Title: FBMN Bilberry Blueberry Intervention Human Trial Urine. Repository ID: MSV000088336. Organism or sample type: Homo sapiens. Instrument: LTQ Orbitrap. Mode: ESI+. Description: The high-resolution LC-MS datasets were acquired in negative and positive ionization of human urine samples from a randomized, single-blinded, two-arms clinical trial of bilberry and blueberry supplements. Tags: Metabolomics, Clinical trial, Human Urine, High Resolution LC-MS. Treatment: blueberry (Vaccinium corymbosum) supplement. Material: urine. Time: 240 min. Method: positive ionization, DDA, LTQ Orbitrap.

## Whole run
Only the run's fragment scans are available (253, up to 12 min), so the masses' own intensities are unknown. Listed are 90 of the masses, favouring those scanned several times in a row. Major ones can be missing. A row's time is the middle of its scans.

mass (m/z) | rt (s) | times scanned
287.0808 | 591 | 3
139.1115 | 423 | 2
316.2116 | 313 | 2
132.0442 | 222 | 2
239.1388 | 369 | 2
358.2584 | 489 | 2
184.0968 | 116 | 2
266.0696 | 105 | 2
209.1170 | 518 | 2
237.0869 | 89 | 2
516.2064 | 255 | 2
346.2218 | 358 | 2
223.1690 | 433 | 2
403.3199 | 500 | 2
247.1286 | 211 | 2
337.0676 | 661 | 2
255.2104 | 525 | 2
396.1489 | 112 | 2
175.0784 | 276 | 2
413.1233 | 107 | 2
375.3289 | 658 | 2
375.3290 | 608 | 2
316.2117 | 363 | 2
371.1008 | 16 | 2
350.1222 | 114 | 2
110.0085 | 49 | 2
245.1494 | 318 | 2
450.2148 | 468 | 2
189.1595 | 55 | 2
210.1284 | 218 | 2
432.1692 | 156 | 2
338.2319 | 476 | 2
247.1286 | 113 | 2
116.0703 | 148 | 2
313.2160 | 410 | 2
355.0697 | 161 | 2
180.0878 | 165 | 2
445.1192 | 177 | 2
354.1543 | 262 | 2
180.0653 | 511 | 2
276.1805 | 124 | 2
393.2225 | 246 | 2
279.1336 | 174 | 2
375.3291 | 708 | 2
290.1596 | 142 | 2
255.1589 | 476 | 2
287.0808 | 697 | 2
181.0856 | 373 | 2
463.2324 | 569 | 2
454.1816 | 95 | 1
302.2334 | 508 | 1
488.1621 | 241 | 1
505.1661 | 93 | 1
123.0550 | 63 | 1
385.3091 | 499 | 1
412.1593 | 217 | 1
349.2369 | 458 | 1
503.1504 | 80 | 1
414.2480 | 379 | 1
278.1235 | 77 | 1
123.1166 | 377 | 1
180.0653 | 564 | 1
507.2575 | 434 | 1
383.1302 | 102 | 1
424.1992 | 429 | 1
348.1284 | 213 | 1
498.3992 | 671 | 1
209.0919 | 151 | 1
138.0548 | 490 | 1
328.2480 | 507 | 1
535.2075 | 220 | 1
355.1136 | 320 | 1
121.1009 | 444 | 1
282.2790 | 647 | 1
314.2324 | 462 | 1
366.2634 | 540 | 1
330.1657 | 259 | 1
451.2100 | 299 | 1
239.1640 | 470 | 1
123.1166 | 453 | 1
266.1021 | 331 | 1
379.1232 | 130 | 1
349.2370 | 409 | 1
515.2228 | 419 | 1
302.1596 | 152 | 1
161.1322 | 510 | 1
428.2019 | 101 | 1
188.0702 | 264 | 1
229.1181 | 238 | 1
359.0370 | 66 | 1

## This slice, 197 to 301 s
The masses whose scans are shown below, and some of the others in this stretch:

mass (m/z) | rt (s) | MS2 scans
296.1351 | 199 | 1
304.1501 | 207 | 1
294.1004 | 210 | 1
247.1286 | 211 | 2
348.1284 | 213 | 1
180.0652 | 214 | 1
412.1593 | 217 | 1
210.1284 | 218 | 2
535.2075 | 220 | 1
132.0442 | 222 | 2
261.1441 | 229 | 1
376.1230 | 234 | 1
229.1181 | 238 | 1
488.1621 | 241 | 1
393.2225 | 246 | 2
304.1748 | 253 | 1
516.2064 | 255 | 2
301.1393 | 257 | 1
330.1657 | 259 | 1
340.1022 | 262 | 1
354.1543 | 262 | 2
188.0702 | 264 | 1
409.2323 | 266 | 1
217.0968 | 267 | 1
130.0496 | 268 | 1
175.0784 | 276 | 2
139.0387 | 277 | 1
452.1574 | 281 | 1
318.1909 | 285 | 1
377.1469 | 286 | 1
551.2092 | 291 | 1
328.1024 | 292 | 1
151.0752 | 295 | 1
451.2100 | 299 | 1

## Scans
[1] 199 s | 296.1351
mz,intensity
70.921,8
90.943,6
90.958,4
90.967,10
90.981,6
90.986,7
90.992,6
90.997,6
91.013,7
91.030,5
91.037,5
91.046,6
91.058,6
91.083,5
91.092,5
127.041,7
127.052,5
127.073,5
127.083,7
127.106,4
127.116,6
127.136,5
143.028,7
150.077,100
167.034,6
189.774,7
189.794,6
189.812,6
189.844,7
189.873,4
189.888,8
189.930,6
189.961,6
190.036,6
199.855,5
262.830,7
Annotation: Best ion formula, uncertain: C12H18N5O4+.
Annotated peaks:
  167.034 C8H7O4+
  150.077 C6H8N5+

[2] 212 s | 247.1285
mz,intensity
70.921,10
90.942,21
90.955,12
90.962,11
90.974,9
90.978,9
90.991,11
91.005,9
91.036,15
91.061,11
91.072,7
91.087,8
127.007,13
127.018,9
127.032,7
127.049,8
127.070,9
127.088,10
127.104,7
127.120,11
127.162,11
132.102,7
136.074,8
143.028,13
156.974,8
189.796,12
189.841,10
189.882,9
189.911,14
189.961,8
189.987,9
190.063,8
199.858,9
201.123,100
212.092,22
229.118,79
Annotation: Ion C10H19N2O5+, likely [M+H]+ of C10H18N2O5; structure open.
Annotated peaks:
  229.118 C10H17N2O4+ (H2O lost)
  212.092 C10H14NO4+ (H2O + NH3 lost)
  201.123 C9H17N2O3+ (CH2O2 lost)
  132.102 C6H14NO2+
  127.049 C5H7N2O2+
  91.087 C3H11N2O+

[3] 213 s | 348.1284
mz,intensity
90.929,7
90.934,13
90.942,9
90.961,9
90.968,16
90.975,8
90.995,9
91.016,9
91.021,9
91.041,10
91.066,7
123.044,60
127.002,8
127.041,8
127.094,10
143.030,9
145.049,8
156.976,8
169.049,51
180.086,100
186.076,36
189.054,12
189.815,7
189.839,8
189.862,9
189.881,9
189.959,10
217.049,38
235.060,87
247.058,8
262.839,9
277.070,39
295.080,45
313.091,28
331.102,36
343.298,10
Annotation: Composition C14H22NO9+; not identified further.
Annotated peaks:
  331.102 C14H19O9+ (NH3 lost)
  313.091 C14H17O8+ (H2O + NH3 lost)
  295.080 C14H15O7+ (2 H2O + NH3 lost)
  277.070 C14H13O6+
  235.060 C12H11O5+
  217.049 C12H9O4+
  189.054 C11H9O3+
  186.076 C8H12NO4+
  180.086 C6H14NO5+
  169.049 C8H9O4+
  145.049 C6H9O4+
  127.002 C5H3O4+
  123.044 C7H7O2+

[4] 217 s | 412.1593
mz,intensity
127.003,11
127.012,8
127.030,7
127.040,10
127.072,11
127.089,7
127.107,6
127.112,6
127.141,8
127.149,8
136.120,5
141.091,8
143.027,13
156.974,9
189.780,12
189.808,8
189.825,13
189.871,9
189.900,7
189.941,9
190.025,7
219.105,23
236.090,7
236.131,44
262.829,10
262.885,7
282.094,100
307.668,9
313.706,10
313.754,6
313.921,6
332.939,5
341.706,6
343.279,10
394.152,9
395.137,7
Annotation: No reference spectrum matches. No confident formula.

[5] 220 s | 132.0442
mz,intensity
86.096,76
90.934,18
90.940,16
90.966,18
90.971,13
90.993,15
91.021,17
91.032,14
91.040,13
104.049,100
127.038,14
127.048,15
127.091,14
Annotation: Best ion formula, uncertain: C8H6NO+. Some main peaks are unassigned, so the spectrum may be mixed.

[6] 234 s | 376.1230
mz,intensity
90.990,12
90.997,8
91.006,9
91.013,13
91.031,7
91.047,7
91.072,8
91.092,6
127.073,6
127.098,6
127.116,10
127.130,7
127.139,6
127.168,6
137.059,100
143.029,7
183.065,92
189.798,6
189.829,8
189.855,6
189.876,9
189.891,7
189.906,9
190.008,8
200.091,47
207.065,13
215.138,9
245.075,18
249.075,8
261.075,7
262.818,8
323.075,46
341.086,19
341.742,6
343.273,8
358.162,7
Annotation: Composition C15H22NO10+; not identified further. Likely class: Organooxygen compounds.
Annotated peaks:
  341.086 C15H17O9+ (H2O + NH3 lost)
  323.075 C15H15O8+ (2 H2O + NH3 lost)
  261.075 C14H13O5+
  249.075 C13H13O5+
  207.065 C11H11O4+
  200.091 C9H14NO4+
  183.065 C9H11O4+
  137.059 C8H9O2+

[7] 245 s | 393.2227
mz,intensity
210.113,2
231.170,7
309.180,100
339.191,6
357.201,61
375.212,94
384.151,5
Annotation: Ion C17H33N2O8+, likely [M+H]+ of C17H32N2O8; structure open.
Annotated peaks:
  375.212 C17H31N2O7+ (H2O lost)
  357.201 C17H29N2O6+ (2 H2O lost)
  339.191 C17H27N2O5+ (3 H2O lost)
  309.180 C16H25N2O4+
  231.170 C11H23N2O3+

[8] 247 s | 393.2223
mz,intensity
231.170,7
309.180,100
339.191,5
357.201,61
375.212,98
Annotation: Ion C17H33N2O8+, likely [M+H]+ of C17H32N2O8; structure open.
Annotated peaks:
  375.212 C17H31N2O7+ (H2O lost)
  357.201 C17H29N2O6+ (2 H2O lost)
  339.191 C17H27N2O5+ (3 H2O lost)
  309.180 C16H25N2O4+
  231.170 C11H23N2O3+

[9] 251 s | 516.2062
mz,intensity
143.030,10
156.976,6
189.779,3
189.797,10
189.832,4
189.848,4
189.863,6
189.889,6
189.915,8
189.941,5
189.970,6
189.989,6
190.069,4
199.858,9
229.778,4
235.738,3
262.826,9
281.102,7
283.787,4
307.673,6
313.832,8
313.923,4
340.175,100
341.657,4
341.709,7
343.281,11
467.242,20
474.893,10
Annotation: Best ion formula, uncertain: C23H34NO12+. This scan alone may not settle the call.
Annotated peaks:
  340.175 C17H26NO6+
  281.102 C14H17O6+

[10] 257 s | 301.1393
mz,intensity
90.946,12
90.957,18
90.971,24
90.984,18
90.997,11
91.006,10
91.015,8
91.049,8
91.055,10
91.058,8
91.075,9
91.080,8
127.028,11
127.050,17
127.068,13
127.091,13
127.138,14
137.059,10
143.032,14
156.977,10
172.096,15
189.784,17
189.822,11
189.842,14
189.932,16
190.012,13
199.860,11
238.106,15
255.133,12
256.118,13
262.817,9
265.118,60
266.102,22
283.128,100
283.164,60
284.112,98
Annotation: Composition C13H21N2O6+; not identified further.
Annotated peaks:
  284.112 C13H18NO6+ (NH3 lost)
  283.128 C13H19N2O5+ (H2O lost)
  266.102 C13H16NO5+ (H2O + NH3 lost)
  265.118 C13H17N2O4+ (2 H2O lost)
  256.118 C12H18NO5+ (CH3NO lost)
  255.133 C12H19N2O4+ (CH2O2 lost)
  172.096 C8H14NO3+
  137.059 C8H9O2+
  127.050 C5H7N2O2+
  91.075 C4H11O2+
  91.055 C7H7+
  91.049 C2H7N2O2+

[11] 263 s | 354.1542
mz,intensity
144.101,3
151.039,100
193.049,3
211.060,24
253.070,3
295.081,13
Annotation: Composition C17H24NO7+; not identified further.
Annotated peaks:
  295.081 C14H15O7+ (C3H9N lost)
  211.060 C10H11O5+
  151.039 C8H7O3+

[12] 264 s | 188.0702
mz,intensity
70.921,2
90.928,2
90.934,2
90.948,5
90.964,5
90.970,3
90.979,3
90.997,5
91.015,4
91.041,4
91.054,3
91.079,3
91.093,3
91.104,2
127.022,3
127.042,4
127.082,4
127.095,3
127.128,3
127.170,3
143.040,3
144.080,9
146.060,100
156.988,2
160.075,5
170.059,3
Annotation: Composition C11H10NO2+; not identified further.
Annotated peaks:
  160.075 C10H10NO+ (CO lost)
  146.060 C9H8NO+ (C2H2O lost)
  144.080 C10H10N+ (CO2 lost)

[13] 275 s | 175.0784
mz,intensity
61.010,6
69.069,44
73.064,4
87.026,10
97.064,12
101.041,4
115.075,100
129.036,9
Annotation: Composition C8H15O2S+; not identified further.
Annotated peaks:
  129.036 C6H9OS+ (C2H6O lost)
  115.075 C6H11O2+ (C2H4S lost)
  97.064 C6H9O+ (C2H6OS lost)
  87.026 C4H7S+ (C4H8O2 lost)
  73.064 C4H9O+
  69.069 C5H9+
  61.010 C2H5S+

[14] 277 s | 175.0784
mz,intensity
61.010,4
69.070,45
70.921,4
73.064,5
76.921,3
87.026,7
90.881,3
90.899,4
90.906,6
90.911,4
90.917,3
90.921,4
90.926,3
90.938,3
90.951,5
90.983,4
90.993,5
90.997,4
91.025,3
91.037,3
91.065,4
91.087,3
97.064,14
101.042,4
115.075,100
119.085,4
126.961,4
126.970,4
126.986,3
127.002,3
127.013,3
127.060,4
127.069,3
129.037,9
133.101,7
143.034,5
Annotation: Composition C8H15O2S+; not identified further.
Annotated peaks:
  129.037 C6H9OS+ (C2H6O lost)
  115.075 C6H11O2+ (C2H4S lost)
  97.064 C6H9O+ (C2H6OS lost)
  87.026 C4H7S+ (C4H8O2 lost)
  73.064 C4H9O+
  69.070 C5H9+

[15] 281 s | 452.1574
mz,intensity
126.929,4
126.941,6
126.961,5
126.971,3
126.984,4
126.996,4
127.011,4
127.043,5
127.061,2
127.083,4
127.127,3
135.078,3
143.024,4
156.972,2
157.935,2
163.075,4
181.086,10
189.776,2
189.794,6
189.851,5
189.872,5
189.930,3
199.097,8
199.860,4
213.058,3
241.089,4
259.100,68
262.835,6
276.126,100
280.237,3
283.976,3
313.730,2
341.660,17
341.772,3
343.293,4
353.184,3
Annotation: Best ion formula, uncertain: C18H30NO10S+.
Annotated peaks:
  276.126 C12H22NO4S+
  259.100 C12H19O4S+
  199.097 C10H15O4+
  181.086 C10H13O3+
  163.075 C10H11O2+
  126.984 C5H3O2S+

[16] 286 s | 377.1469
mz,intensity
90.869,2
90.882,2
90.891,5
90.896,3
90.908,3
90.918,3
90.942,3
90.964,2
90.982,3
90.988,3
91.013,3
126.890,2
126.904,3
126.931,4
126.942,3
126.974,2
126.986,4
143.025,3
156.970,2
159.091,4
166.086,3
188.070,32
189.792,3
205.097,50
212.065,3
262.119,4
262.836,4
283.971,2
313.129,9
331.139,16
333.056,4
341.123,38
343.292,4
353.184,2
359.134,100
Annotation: Ion C17H21N4O6+, likely [M+H]+ of C17H20N4O6; structure open.
Annotated peaks:
  359.134 C17H19N4O5+ (H2O lost)
  341.123 C17H17N4O4+ (2 H2O lost)
  331.139 C16H19N4O4+ (CH2O2 lost)
  313.129 C16H17N4O3+ (CH2O2 + H2O lost)
  205.097 C11H13N2O2+
  188.070 C11H10NO2+
  159.091 C10H11N2+
Ranked candidates for C17H20N4O6 [M+H]+:
  NC(CC(=O)O)C(=O)NCC(=O)NC(Cc1c[nH]c2ccccc12)C(=O)O 48%
  NCC(=O)NC(CC(=O)O)C(=O)NC(Cc1c[nH]c2ccccc12)C(=O)O 4%
  something else 48%

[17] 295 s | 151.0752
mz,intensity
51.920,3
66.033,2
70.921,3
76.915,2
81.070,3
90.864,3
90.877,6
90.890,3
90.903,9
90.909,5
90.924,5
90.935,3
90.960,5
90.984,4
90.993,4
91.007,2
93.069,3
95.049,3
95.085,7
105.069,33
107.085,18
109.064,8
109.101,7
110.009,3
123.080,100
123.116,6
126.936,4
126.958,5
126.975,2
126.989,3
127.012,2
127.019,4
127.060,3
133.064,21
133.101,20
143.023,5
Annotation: Composition C9H11O2+; not identified further.
Annotated peaks:
  133.064 C9H9O+ (H2O lost)
  123.080 C8H11O+ (CO lost)
  109.064 C7H9O+ (C2H2O lost)
  107.085 C8H11+ (CO2 lost)
  105.069 C8H9+ (CH2O2 lost)
  95.085 C7H11+ (C2O2 lost)

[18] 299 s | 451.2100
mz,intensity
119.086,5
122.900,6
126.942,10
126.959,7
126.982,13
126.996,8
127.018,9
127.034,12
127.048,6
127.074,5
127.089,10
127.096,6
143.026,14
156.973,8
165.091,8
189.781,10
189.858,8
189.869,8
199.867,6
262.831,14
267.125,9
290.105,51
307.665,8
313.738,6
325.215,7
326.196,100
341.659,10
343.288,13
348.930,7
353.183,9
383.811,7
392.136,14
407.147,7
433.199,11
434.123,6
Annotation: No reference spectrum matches. No confident formula. Precursor loses H2O to 433.199, C3H9N to 392.136.

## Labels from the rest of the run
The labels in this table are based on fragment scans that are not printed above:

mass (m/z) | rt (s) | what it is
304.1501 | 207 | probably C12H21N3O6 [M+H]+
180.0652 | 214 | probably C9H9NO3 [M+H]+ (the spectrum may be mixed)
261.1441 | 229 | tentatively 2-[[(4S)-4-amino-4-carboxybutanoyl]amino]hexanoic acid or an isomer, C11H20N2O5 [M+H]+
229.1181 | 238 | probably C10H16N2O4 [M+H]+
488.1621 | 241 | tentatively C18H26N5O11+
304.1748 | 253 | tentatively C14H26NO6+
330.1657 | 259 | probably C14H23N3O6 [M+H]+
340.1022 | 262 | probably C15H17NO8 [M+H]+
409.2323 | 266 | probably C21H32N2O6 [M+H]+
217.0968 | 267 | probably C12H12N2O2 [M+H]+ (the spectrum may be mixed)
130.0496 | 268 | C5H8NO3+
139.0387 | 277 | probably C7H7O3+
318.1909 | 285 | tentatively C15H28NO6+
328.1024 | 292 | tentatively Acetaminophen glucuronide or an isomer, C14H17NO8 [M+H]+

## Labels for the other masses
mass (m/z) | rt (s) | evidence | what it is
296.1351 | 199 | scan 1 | tentatively C12H18N5O4+
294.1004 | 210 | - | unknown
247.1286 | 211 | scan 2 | probably C10H18N2O5 [M+H]+
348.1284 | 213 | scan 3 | C14H22NO9+
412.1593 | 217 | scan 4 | unknown
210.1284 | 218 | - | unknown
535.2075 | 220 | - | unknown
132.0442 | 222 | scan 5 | tentatively C8H6NO+ (the spectrum may be mixed)
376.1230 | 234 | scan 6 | C15H22NO10+
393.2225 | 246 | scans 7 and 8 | probably C17H32N2O8 [M+H]+
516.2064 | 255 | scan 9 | tentatively C23H34NO12+
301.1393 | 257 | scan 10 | C13H21N2O6+
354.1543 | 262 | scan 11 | C17H24NO7+
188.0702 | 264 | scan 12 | C11H10NO2+
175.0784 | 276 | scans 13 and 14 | C8H15O2S+
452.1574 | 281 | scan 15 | tentatively C18H30NO10S+
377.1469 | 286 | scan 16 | probably C17H20N4O6 [M+H]+
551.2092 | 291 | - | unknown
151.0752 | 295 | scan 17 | C9H11O2+
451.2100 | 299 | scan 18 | unknown